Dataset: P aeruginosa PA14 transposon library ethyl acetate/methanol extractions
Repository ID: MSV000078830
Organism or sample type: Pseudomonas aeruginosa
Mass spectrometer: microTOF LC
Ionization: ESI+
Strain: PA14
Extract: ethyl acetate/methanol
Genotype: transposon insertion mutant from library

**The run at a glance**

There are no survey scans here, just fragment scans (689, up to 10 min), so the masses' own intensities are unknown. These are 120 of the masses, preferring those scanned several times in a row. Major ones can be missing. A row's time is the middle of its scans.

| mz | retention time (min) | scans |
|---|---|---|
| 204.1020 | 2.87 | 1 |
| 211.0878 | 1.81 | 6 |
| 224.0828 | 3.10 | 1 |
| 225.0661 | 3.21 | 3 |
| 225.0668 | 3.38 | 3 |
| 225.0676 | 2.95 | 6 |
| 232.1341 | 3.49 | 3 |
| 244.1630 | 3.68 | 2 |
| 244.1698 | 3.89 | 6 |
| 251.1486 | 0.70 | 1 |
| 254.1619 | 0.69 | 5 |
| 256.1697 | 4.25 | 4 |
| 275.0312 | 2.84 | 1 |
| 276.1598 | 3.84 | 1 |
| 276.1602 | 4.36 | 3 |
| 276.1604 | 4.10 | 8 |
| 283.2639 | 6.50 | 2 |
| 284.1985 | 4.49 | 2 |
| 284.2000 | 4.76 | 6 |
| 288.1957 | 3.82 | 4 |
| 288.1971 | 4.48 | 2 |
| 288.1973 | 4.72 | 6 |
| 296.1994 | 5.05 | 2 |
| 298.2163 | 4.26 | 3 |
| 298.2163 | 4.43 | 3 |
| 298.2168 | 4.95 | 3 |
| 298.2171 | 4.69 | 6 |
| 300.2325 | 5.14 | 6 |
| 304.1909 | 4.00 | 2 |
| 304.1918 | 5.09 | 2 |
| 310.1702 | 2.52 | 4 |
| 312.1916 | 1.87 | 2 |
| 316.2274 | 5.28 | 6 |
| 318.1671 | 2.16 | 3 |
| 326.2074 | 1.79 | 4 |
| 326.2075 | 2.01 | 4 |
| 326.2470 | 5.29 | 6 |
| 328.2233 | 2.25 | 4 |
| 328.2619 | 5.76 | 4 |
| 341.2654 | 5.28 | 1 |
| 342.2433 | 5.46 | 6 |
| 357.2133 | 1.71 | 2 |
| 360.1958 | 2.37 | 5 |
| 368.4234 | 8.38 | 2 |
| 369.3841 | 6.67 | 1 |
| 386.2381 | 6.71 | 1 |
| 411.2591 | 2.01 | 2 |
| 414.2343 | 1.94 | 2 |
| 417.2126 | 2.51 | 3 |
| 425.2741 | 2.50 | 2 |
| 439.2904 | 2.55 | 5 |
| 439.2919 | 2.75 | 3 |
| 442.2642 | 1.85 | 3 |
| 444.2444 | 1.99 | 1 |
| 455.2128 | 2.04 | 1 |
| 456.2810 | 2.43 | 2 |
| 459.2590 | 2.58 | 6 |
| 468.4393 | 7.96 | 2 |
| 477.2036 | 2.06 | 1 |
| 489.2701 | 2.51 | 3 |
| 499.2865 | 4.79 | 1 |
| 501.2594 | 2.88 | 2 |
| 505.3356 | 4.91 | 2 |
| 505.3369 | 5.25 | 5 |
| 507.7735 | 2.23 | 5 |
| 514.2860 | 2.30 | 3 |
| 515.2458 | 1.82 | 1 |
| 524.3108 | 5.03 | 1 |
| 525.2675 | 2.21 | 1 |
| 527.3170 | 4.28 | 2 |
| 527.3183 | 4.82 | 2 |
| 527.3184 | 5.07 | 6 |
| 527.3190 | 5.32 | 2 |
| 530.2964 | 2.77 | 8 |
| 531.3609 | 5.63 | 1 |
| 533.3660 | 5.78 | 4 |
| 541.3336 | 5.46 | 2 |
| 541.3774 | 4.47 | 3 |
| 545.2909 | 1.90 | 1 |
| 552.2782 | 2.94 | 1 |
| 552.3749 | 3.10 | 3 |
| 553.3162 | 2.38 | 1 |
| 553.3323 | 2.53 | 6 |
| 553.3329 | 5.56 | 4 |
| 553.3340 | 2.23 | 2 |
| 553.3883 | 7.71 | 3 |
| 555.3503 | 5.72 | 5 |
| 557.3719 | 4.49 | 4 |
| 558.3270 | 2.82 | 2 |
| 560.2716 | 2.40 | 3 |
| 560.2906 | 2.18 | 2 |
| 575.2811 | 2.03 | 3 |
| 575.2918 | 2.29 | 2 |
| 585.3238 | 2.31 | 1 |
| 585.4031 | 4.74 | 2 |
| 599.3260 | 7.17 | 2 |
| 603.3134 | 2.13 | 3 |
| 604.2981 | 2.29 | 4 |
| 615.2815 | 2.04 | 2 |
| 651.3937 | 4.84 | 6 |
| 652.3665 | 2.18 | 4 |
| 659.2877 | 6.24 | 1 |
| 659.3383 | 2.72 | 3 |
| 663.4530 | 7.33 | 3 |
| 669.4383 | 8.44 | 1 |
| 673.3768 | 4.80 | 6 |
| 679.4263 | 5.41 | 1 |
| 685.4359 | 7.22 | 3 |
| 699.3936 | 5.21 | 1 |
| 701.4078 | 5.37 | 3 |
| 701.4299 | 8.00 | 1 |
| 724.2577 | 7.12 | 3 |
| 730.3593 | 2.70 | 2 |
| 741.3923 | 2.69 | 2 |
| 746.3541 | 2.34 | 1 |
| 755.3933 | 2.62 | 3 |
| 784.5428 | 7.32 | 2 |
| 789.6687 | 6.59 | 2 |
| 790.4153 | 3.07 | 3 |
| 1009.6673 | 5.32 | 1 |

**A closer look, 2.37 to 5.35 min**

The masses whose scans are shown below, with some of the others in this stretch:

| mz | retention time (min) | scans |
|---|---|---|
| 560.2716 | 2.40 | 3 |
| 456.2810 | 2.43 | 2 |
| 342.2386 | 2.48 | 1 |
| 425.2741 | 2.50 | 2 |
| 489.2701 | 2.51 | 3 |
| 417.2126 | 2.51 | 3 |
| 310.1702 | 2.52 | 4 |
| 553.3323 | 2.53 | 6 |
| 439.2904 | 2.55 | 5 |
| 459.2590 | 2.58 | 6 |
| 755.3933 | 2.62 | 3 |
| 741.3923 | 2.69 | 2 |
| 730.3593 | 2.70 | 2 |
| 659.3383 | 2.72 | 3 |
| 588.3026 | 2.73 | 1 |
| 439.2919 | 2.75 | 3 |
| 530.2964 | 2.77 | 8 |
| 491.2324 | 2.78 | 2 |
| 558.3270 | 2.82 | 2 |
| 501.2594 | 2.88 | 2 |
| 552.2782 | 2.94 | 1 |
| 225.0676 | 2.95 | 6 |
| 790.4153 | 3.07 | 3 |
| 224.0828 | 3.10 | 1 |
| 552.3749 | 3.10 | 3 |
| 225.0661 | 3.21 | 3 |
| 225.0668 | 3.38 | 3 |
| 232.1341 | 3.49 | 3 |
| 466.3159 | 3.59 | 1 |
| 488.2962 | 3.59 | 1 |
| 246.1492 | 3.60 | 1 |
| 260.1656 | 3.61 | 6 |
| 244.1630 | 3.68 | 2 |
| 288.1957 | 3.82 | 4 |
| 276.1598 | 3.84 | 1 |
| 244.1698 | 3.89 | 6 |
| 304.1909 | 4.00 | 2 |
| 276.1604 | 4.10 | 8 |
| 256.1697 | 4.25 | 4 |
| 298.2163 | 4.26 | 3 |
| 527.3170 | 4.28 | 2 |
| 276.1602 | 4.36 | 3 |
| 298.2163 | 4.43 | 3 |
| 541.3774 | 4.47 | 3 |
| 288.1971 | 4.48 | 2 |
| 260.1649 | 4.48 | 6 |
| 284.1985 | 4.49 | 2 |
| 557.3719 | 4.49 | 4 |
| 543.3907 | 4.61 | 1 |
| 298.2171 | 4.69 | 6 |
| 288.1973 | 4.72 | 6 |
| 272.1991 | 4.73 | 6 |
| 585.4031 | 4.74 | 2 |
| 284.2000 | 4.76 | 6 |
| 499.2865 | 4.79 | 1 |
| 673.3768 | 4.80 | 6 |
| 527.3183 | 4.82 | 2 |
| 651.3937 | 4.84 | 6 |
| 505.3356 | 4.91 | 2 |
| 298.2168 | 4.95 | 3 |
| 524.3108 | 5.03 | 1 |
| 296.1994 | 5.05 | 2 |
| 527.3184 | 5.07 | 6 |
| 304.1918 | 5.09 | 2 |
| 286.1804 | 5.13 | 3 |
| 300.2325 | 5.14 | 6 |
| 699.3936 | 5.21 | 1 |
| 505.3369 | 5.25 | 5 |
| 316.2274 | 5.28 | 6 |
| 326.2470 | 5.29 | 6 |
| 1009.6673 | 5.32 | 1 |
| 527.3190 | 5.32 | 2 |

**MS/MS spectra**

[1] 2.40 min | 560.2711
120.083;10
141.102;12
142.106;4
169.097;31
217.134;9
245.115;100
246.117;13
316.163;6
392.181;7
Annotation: [M+H]+ of C27H37N5O8; probably CC(N)C(=O)N1CCCC1C(=O)NC(Cc1ccccc1)C(=O)N1CCCC1C(=O)NC(CCC(=O)O)C(=O)O or a near isomer. Likely class: Polypeptides.
Fragment ions:
- 217.134: C13H17N2O+
- 169.097: C8H13N2O2+
- 141.102: C7H13N2O+

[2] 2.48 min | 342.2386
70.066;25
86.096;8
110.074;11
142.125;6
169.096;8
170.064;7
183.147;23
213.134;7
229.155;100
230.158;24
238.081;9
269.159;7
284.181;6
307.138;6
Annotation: [M+H]+ of C17H31N3O4; probably diprotin A, CCC(C)C(N)C(=O)N1CCCC1C(=O)NC(C(=O)O)C(C)CC or a near isomer. Likely class: Carboxylic acids and derivatives.
Fragment ions:
- 229.155: C11H21N2O3+
- 169.096: C8H13N2O2+
- 86.096: C5H12N+
- 70.066: C4H8N+
Structure candidates for C17H31N3O4 [M+H]+, most likely first:
- diprotin A, CCC(C)C(N)C(=O)N1CCCC1C(=O)NC(C(=O)O)C(C)CC: 32%
- Ile-Pro-Leu, CCC(C)C(N)C(=O)N1CCCC1C(=O)NC(CC(C)C)C(=O)O: 7%
- Leu-Pro-Ile, CCC(C)C(NC(=O)C1CCCN1C(=O)C(N)CC(C)C)C(=O)O: 6%
- CCC(C)C(N)C(=O)N1CCCC1C(=O)NC(C(=O)OC)C(C)C (in silico): 3%
- not listed: 52%

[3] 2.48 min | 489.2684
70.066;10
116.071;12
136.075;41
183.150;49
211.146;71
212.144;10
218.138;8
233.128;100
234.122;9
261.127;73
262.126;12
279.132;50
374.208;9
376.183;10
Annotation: Tentatively CC(C)CC(N)C(=O)N1CCCC1C(=O)NC(Cc1ccc(O)cc1)C(=O)N1CCCC1C(=O)O or a related isomer (C25H36N4O6, [M+H]+). Likely class: Polypeptides.
Fragment ions:
- 376.183: C19H26N3O5+
- 374.208: C20H28N3O4+
- 262.126: C11H20NO6+
- 261.127: C19H17O+
- 234.122: C12H16N3O2+
- 233.128: C13H17N2O2+
- 218.138: C10H20NO4+
- 212.144: C15H18N+
- 183.150: C10H19N2O+
- 136.075: C8H10NO+
- 116.071: C5H10NO2+
- 70.066: C4H8N+
Structure candidates for C25H36N4O6 [M+H]+, most likely first:
- CC(C)CC(N)C(=O)N1CCCC1C(=O)NC(Cc1ccc(O)cc1)C(=O)N1CCCC1C(=O)O: 34%
- CCC(C)C(N)C(=O)N1CCCC1C(=O)NC(Cc1ccc(O)cc1)C(=O)N1CCCC1C(=O)O (in silico): 6%
- not listed: 60%

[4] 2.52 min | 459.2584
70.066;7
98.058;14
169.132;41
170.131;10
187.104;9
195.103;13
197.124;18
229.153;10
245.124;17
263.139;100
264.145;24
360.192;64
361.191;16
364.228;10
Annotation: Best ion formula, uncertain: C24H35N4O5+. This scan alone may not settle the call.
Fragment ions:
- 361.191: C23H25N2O2+
- 360.192: C19H26N3O4+ (C5H9NO lost)
- 263.139: C14H19N2O3+
- 245.124: C9H17N4O4+
- 229.153: C11H21N2O3+
- 197.124: C5H17N4O4+
- 195.103: C11H15O3+
- 169.132: C9H17N2O+
- 70.066: C4H8N+
Structure candidates for C24H34N4O5 [M+H]+, most likely first:
- CC(C)C(N)C(=O)N1CCCC1C(=O)N1CCCC1C(=O)NC(Cc1ccccc1)C(=O)O (in silico): 8%
- CC(C)C(NC(=O)C1CCCN1)C(=O)N1CCCC1C(=O)NC(Cc1ccccc1)C(=O)O (in silico): 4%
- not listed: 88%

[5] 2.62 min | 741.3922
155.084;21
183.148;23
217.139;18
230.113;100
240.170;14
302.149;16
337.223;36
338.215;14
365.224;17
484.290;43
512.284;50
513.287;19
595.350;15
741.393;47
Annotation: Tentatively CCC(C)C(NC(=O)C1CCCN1C(=O)CNC(=O)C1CCCN1C(=O)C(N)Cc1ccccc1)C(=O)N1CCCC1C(=O)NC(CC(N)=O)C(=O)O or a related isomer (C36H52N8O9, [M+H]+). Likely class: Polypeptides.
Fragment ions:
- 741.393: C36H53N8O9+ (precursor)
- 240.170: C12H22N3O2+
- 217.139: C7H17N6O2+
- 183.148: C10H19N2O+
- 155.084: C12H11+

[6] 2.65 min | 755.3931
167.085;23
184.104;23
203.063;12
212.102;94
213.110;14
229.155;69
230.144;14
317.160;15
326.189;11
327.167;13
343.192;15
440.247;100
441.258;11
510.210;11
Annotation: Likely formula C33H54N8O12 ([M+H]+, ion C33H55N8O12+). This scan alone may not settle the call.
Fragment ions:
- 229.155: C11H21N2O3+
- 212.102: C9H14N3O3+
- 167.085: C13H11+

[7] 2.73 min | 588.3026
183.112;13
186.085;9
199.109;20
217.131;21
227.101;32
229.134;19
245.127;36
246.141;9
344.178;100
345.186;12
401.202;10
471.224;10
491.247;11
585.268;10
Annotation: Likely formula C29H41N5O8 ([M+H]+, ion C29H42N5O8+). This scan alone may not settle the call.
Fragment ions:
- 491.247: C24H35N4O7+ (C5H7NO lost)
- 471.224: C24H31N4O6+
- 345.186: C24H25O2+
- 229.134: C14H17N2O+
- 227.101: C10H15N2O4+
- 199.109: C9H15N2O3+
- 183.112: C9H15N2O2+

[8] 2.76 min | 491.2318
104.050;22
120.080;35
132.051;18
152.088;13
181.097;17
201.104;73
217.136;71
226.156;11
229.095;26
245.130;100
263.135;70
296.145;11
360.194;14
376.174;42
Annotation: Likely formula C24H34N4O5S ([M+H]+, ion C24H35N4O5S+).
Fragment ions:
- 226.156: C11H20N3O2+
- 181.097: C9H13N2O2+
- 120.080: C8H10N+
- 104.050: C7H6N+
Structure candidates for C24H34N4O5S [M+H]+, most likely first:
- CSCCC(N)C(=O)N1CCCC1C(=O)NC(Cc1ccccc1)C(=O)N1CCCC1C(=O)O (in silico): 11%
- CSCCC(N)C(=O)N1CCCC1C(=O)N1CCCC1C(=O)NC(Cc1ccccc1)C(=O)O (in silico): 3%
- not listed: 86%

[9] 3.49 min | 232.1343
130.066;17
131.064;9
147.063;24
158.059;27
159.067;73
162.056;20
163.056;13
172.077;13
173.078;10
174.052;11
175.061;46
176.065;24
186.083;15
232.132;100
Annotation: Best ion formula, uncertain: C14H18NO2+.
Fragment ions:
- 232.132: C14H18NO2+ (precursor)
- 172.077: C11H10NO+ (C3H8O lost)
- 162.056: C9H8NO2+ (C5H10 lost)
- 158.059: C10H8NO+ (C4H10O lost)
- 130.066: C9H8N+
Structure candidates for C14H17NO2 [M+H]+, most likely first:
- 1-hydroxy-2-pentylquinolin-4-one, CCCCCc1cc(=O)c2ccccc2n1O: 8%
- 4-hydroxy-3-pentyl-1H-quinolin-2-one, CCCCCc1c(O)c2ccccc2[nH]c1=O: 4%
- not listed: 88%

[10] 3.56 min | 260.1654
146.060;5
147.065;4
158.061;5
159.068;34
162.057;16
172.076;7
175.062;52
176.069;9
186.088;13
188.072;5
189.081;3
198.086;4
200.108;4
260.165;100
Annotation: Probably not a sample metabolite as such: calcium adduct ion, CaC15H26N+.

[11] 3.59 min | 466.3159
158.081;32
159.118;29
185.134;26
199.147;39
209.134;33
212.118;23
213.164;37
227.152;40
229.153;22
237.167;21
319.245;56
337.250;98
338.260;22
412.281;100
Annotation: Likely glycocholic acid, CC(CCC(=O)NCC(=O)O)C1CCC2C3C(O)CC4CC(O)CCC4(C)C3CC(O)C12C (C26H43NO6, [M+H]+). Likely class: Steroids and steroid derivatives.
Fragment ions:
- 337.250: C24H33O+
- 213.164: C16H21+
- 209.134: C16H17+
- 199.147: C15H19+
- 185.134: C14H17+
- 159.118: C12H15+
- 158.081: C7H12NO3+
Structure candidates for C26H43NO6 [M+H]+, most likely first:
- glycocholic acid, CC(CCC(=O)NCC(=O)O)C1CCC2C3C(O)CC4CC(O)CCC4(C)C3CC(O)C12C: 78%
- CC(CCC(=O)NCC(=O)O)C1CCC2C3(O)CCC4CC(O)CCC4(C)C3CC(O)C12C: 6%
- not listed: 16%

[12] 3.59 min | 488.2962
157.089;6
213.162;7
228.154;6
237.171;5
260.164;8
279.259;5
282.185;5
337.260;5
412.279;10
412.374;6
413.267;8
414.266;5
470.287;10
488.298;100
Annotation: Comes out with scan 11, and the two masses fit one molecule, C26H43NO6, as [M+H]+ there and [M+Na]+ here. That would make the ion C26H43NNaO6+.
Fragment ions:
- 488.298: C26H43NNaO6+ (precursor)
- 470.287: C26H41NNaO5+ (H2O lost)
- 337.260: C17H37O6+
- 282.185: C17H25NNaO+
- 237.171: C11H25O5+
- 228.154: C10H23NNaO3+

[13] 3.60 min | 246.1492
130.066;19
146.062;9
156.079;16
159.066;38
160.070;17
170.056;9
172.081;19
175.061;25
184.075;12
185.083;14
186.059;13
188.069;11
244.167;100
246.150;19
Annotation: Best ion formula, uncertain: C15H20NO2+. Another ion of the same compound would help confirm this. Some main peaks are unassigned, so the spectrum may be mixed.

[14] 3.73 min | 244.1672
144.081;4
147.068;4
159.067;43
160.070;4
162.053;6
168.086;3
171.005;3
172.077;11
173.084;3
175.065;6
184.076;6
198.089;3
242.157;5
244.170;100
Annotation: Likely formula C16H21NO ([M+H]+, ion C16H22NO+). Likely class: Quinolines and derivatives.
Fragment ions:
- 244.170: C16H22NO+ (precursor)
- 172.077: C11H10NO+ (C5H12 lost)
- 144.081: C10H10N+
Structure candidates for C16H21NO [M+H]+, most likely first:
- HHQ, CCCCCCCc1cc(=O)c2ccccc2[nH]1: 21%
- not listed: 79%

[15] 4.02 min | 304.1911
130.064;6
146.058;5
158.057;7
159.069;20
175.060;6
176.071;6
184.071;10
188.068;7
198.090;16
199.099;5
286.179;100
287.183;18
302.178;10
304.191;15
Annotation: Best ion formula, uncertain: C18H26NO3+.
Fragment ions:
- 304.191: C18H26NO3+ (precursor)
- 286.179: C18H24NO2+ (H2O lost)
- 188.068: C11H10NO2+
- 176.071: C10H10NO2+
- 130.064: C9H8N+

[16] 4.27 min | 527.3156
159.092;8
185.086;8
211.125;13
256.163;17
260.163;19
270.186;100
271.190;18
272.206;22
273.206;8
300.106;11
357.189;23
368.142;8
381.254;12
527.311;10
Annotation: Best ion formula, uncertain: C26H48NaO9+. This scan alone may not settle the call. Some main peaks are unassigned, so the spectrum may be mixed.

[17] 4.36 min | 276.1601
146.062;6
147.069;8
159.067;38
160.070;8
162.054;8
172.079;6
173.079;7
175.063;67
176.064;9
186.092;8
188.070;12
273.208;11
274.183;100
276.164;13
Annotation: Likely formula C16H21NO3 ([M+H]+, ion C16H22NO3+). Likely class: Quinolines and derivatives. This scan alone may not settle the call.
Fragment ions:
- 188.070: C11H10NO2+ (C5H12O lost)
- 186.092: C12H12NO+ (C4H10O2 lost)
- 162.054: C9H8NO2+
- 146.062: C9H8NO+
Structure candidates, most likely first:
- 2-heptyl-1,3-dihydroxyquinolin-4-one, CCCCCCCc1c(O)c(=O)c2ccccc2n1O as [M+H]+: 13%
- 1-hydroxy-2-(7-hydroxyheptyl)quinolin-1-ium-4-ol, OCCCCCCCc1cc(O)c2ccccc2[n+]1O as [M+H]+: 10%
- 3-hydroxy-2-(7-hydroxyheptyl)-1H-quinolin-4-one, OCCCCCCCc1nc2ccccc2c(O)c1O as [M+H]+ (in silico): 9%
- not listed: 68%

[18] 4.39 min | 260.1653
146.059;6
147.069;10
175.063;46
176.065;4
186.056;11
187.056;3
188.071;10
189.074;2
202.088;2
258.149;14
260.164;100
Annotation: Likely formula C16H21NO2 ([M+H]+, ion C16H22NO2+).
Fragment ions:
- 260.164: C16H22NO2+ (precursor)
- 202.088: C12H12NO2+ (C4H10 lost)
- 188.071: C11H10NO2+ (C5H12 lost)
- 146.059: C9H8NO+
Structure candidates for C16H21NO2 [M+H]+, most likely first:
- 2-heptyl-3-hydroxy-4(1H)-Quinolone, CCCCCCCc1nc2ccccc2c(O)c1O: 38%
- not listed: 62%

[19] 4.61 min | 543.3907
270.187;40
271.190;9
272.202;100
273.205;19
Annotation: Best ion formula, uncertain: C36H51N2O2+.
Fragment ions:
- 272.202: C18H26NO+
- 270.187: C18H24NO+

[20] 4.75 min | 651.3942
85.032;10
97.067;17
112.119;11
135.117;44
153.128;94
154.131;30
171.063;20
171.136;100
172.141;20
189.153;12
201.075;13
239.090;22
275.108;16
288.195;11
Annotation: Tentatively Rha-Rha-C10-C10, CCCCCCCC(CC(=O)O)OC(=O)CC(CCCCCCC)OC1OC(C)C(O)C(O)C1OC1OC(C)C(O)C(O)C1O or a related isomer (C32H58O13, [M+H]+). Likely class: Fatty Acyls.
Fragment ions:
- 275.108: C19H15O2+
- 239.090: C12H15O5+
- 201.075: C9H13O5+
- 171.136: C10H19O2+
- 171.063: C8H11O4+
- 153.128: C10H17O+
- 135.117: C10H15+

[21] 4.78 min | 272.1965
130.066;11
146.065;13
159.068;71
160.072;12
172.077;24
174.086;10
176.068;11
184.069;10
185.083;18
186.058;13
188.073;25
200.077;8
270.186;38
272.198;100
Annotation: Probably not a sample metabolite as such: magnesium adduct ion, MgC13H27N3Na+. This scan alone may not settle the call.

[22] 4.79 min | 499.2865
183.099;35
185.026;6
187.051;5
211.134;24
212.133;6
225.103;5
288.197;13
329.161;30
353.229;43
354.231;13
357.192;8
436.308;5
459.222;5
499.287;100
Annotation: Tentatively CCCCCCCC(CC(=O)O)OC(=O)CC(CCCCC)OC1OC(C)C(O)C(O)C1O or a related isomer (C24H44O9, [M+Na]+). Likely class: Fatty Acyls.
Fragment ions:
- 499.287: C24H44NaO9+ (precursor)
- 353.229: C18H34NaO5+
- 329.161: C16H25O7+
- 211.134: C12H19O3+
- 183.099: C8H16NaO3+
Structure candidates for C24H44O9 [M+Na]+, most likely first:
- CCCCCCCC(CC(=O)O)OC(=O)CC(CCCCC)OC1OC(C)C(O)C(O)C1O: 23%
- CCCCCCCC(CC(=O)OC(CCCCC)CC(=O)O)OC1OC(C)C(O)C(O)C1O (in silico): 4%
- not listed: 73%

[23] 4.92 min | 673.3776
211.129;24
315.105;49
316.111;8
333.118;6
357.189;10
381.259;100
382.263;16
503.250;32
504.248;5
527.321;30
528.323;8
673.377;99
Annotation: Elutes with scan 20, and together they fit one molecule, C32H58O13, as [M+H]+ there and [M+Na]+ here. Tentatively Rha-Rha-C10-C10, CCCCCCCC(CC(=O)O)OC(=O)CC(CCCCCCC)OC1OC(C)C(O)C(O)C1OC1OC(C)C(O)C(O)C1O or a related isomer (C32H58O13, [M+Na]+). Likely class: Fatty Acyls.
Fragment ions:
- 673.377: C32H58NaO13+ (precursor)
- 211.129: C10H20NaO3+

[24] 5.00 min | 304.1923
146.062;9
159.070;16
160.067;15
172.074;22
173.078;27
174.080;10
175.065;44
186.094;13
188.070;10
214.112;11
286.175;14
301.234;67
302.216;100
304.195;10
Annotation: Best ion formula, uncertain: C18H26NO3+. This scan alone may not settle the call. Some main peaks are unassigned, so the spectrum may be mixed.

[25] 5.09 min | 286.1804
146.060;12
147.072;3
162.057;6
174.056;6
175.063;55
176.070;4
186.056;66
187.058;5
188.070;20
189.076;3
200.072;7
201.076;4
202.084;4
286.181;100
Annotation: Probably not a sample metabolite as such: calcium adduct ion, CaC15H29NNa+.

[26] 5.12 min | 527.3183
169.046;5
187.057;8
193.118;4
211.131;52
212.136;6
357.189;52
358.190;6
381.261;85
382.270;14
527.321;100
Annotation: [M+Na]+ of C26H48O9; probably Rha-C10-C10, CCCCCCCC(CC(=O)O)OC(=O)CC(CCCCCCC)OC1OC(C)C(O)C(O)C1O or a near isomer. Likely class: Fatty Acyls.
Fragment ions:
- 527.321: C26H48NaO9+ (precursor)
- 381.261: C20H38NaO5+
- 193.118: C10H18NaO2+
- 187.057: C6H12NaO5+
- 169.046: C6H10NaO4+

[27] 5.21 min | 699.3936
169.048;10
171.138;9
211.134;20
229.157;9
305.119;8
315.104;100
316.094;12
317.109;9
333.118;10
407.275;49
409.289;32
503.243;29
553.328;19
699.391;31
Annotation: Likely formula C34H60O13 ([M+Na]+, ion C34H60NaO13+). Likely class: Fatty Acyls.
Fragment ions:
- 699.391: C34H60NaO13+ (precursor)
- 553.328: C28H50NaO9+
- 409.289: C22H42NaO5+
- 211.134: C12H19O3+
- 171.138: C10H19O2+
Structure candidates for C34H60O13 [M+Na]+, most likely first:
- CCCCCCCC=CC(CC(=O)O)OC(=O)CC(CCCCCCC)OC1OC(C)C(O)C(O)C1OC1OC(C)C(O)C(O)C1O (in silico): 12%
- not listed: 88%

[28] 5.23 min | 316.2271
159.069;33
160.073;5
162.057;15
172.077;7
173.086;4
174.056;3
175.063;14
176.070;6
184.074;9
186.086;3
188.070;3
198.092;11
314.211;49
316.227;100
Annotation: Likely formula C20H29NO2 ([M+H]+, ion C20H30NO2+). Likely class: Quinolines and derivatives.
Fragment ions:
- 316.227: C20H30NO2+ (precursor)
- 188.070: C11H10NO2+
- 176.070: C10H10NO2+
- 174.056: C10H8NO2+
- 172.077: C11H10NO+
- 162.057: C9H8NO2+
Structure candidates for C20H29NO2 [M+H]+, most likely first:
- 1-hydroxy-2-undecylquinolin-4-one, CCCCCCCCCCCc1cc(=O)c2ccccc2n1O: 50%
- 3-hydroxy-2-undecyl-1H-quinolin-4-one, CCCCCCCCCCCc1[nH]c2ccccc2c(=O)c1O: 7%
- 2-decyl-1-hydroxy-3-methylquinolin-4-one, CCCCCCCCCCc1c(C)c(=O)c2ccccc2n1O: 4%
- not listed: 39%

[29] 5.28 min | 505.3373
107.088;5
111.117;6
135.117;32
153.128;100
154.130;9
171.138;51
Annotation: [M+H]+ of C26H48O9; probably Rha-C10-C10, CCCCCCCC(CC(=O)O)OC(=O)CC(CCCCCCC)OC1OC(C)C(O)C(O)C1O or a near isomer. Likely class: Fatty Acyls.
Fragment ions:
- 171.138: C10H19O2+
- 153.128: C10H17O+
- 135.117: C10H15+
- 111.117: C8H15+

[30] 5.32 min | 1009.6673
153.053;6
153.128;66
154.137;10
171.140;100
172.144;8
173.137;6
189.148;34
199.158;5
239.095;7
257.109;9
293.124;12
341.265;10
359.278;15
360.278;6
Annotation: Comes out with scan 29, and together they fit one molecule, C26H48O9, as [M+H]+ there and [2M+H]+ here. The ion is then C52H97O18+.
Fragment ions:
- 359.278: C20H39O5+
- 341.265: C20H37O4+
- 293.124: C12H21O8+
- 189.148: C10H21O3+
- 171.140: C10H19O2+
- 153.128: C10H17O+
- 153.053: C8H9O3+

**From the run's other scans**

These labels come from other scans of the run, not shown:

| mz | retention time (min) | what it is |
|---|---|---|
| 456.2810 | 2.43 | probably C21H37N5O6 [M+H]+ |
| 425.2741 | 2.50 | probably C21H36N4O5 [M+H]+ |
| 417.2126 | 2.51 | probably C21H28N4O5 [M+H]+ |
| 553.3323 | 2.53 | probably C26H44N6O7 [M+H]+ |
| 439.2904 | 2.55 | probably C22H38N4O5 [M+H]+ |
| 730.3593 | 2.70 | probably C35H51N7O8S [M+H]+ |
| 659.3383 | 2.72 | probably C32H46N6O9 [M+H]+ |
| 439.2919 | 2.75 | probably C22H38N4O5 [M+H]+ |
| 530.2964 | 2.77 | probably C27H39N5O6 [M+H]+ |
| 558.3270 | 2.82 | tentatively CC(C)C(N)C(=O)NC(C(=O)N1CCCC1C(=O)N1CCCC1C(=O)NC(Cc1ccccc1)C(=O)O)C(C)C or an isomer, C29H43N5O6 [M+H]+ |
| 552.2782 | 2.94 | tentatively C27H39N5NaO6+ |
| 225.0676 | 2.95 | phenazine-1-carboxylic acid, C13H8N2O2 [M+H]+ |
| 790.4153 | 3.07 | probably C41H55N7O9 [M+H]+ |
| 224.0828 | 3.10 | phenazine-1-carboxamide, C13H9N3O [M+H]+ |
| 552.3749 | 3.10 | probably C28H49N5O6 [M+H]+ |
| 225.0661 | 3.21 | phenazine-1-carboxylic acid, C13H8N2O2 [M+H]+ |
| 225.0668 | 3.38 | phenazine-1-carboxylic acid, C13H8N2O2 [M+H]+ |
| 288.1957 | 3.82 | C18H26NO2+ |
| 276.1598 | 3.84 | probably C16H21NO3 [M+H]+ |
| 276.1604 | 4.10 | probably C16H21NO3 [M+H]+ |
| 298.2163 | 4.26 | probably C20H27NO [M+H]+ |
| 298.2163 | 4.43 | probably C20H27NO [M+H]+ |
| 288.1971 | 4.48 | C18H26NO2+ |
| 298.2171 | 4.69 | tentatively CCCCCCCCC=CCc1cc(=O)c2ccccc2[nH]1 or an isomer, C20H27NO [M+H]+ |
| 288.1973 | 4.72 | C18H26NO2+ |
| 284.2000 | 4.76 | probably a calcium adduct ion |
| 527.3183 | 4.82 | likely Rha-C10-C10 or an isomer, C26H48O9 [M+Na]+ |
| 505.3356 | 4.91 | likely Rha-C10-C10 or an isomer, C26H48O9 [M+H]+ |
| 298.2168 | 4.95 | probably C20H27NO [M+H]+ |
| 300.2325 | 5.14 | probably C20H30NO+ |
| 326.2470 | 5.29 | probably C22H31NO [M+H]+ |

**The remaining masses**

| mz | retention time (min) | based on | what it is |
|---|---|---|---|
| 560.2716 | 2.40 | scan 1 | likely CC(N)C(=O)N1CCCC1C(=O)NC(Cc1ccccc1)C(=O)N1CCCC1C(=O)NC(CCC(=O)O)C(=O)O or an isomer, C27H37N5O8 [M+H]+ |
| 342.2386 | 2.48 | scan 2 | likely diprotin A or an isomer, C17H31N3O4 [M+H]+ |
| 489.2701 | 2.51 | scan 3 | tentatively CC(C)CC(N)C(=O)N1CCCC1C(=O)NC(Cc1ccc(O)cc1)C(=O)N1CCCC1C(=O)O or an isomer, C25H36N4O6 [M+H]+ |
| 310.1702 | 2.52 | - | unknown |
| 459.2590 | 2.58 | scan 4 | tentatively C24H35N4O5+ |
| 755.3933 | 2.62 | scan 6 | probably C33H54N8O12 [M+H]+ |
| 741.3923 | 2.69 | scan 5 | tentatively CCC(C)C(NC(=O)C1CCCN1C(=O)CNC(=O)C1CCCN1C(=O)C(N)Cc1ccccc1)C(=O)N1CCCC1C(=O)NC(CC(N)=O)C(=O)O or an isomer, C36H52N8O9 [M+H]+ |
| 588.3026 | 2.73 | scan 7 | probably C29H41N5O8 [M+H]+ |
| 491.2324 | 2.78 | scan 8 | probably C24H34N4O5S [M+H]+ |
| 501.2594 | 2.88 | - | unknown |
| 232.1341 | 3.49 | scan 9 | tentatively C14H18NO2+ |
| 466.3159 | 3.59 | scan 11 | likely glycocholic acid, C26H43NO6 [M+H]+ |
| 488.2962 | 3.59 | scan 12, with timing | probably [M+Na]+ of the molecule that gives 466.3159 (likely glycocholic acid) |
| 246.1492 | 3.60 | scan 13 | tentatively C15H20NO2+ (the spectrum may be mixed) |
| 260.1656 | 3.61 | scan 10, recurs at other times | probably a calcium adduct ion (perhaps background, or a peak's tail) |
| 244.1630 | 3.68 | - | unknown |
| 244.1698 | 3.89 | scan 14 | probably C16H21NO [M+H]+ |
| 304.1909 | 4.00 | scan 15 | tentatively C18H26NO3+ |
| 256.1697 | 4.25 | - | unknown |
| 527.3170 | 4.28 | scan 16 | tentatively C26H48NaO9+ (the spectrum may be mixed) |
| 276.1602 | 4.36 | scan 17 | probably C16H21NO3 [M+H]+ |
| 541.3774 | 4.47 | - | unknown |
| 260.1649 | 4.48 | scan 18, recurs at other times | probably C16H21NO2 [M+H]+ (perhaps background, or a peak's tail) |
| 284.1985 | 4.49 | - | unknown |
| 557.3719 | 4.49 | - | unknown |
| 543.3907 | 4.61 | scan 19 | tentatively C36H51N2O2+ |
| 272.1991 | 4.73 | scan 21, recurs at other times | probably a magnesium adduct ion (perhaps background, or a peak's tail) |
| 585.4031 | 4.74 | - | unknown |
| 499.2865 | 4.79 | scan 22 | tentatively CCCCCCCC(CC(=O)O)OC(=O)CC(CCCCC)OC1OC(C)C(O)C(O)C1O or an isomer, C24H44O9 [M+Na]+ |
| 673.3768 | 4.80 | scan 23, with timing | probably [M+Na]+ of the molecule that gives 651.3937 (tentatively Rha-Rha-C10-C10 or an isomer) |
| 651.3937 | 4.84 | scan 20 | tentatively Rha-Rha-C10-C10 or an isomer, C32H58O13 [M+H]+ |
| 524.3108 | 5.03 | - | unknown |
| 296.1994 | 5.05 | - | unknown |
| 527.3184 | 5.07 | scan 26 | likely Rha-C10-C10 or an isomer, C26H48O9 [M+Na]+ |
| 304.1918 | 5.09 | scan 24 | tentatively C18H26NO3+ (the spectrum may be mixed) |
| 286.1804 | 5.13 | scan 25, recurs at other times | probably a calcium adduct ion (perhaps background, or a peak's tail) |
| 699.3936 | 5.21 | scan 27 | probably C34H60O13 [M+Na]+ |
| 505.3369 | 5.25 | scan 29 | likely Rha-C10-C10 or an isomer, C26H48O9 [M+H]+ |
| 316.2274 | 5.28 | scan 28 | probably C20H29NO2 [M+H]+ |
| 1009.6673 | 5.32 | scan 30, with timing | probably [2M+H]+ of the molecule that gives 505.3369 (likely Rha-C10-C10 or an isomer) |
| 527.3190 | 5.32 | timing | probably [M+Na]+ of the molecule that gives 505.3369 (likely Rha-C10-C10 or an isomer) |

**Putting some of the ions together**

- At 3.59 min, 2 masses probably come from one molecule, likely glycocholic acid (C26H43NO6): 466.3159 [M+H]+ and 488.2962 [M+Na]+.
- At 4.84 min, 2 masses probably come from one molecule, tentatively Rha-Rha-C10-C10 or an isomer (C32H58O13): 651.3937 [M+H]+ and 673.3768 [M+Na]+.
- At 5.25 min, 3 masses probably come from one molecule, likely Rha-C10-C10 or an isomer (C26H48O9): 505.3369 [M+H]+, 527.3190 [M+Na]+ and 1009.6673 [2M+H]+.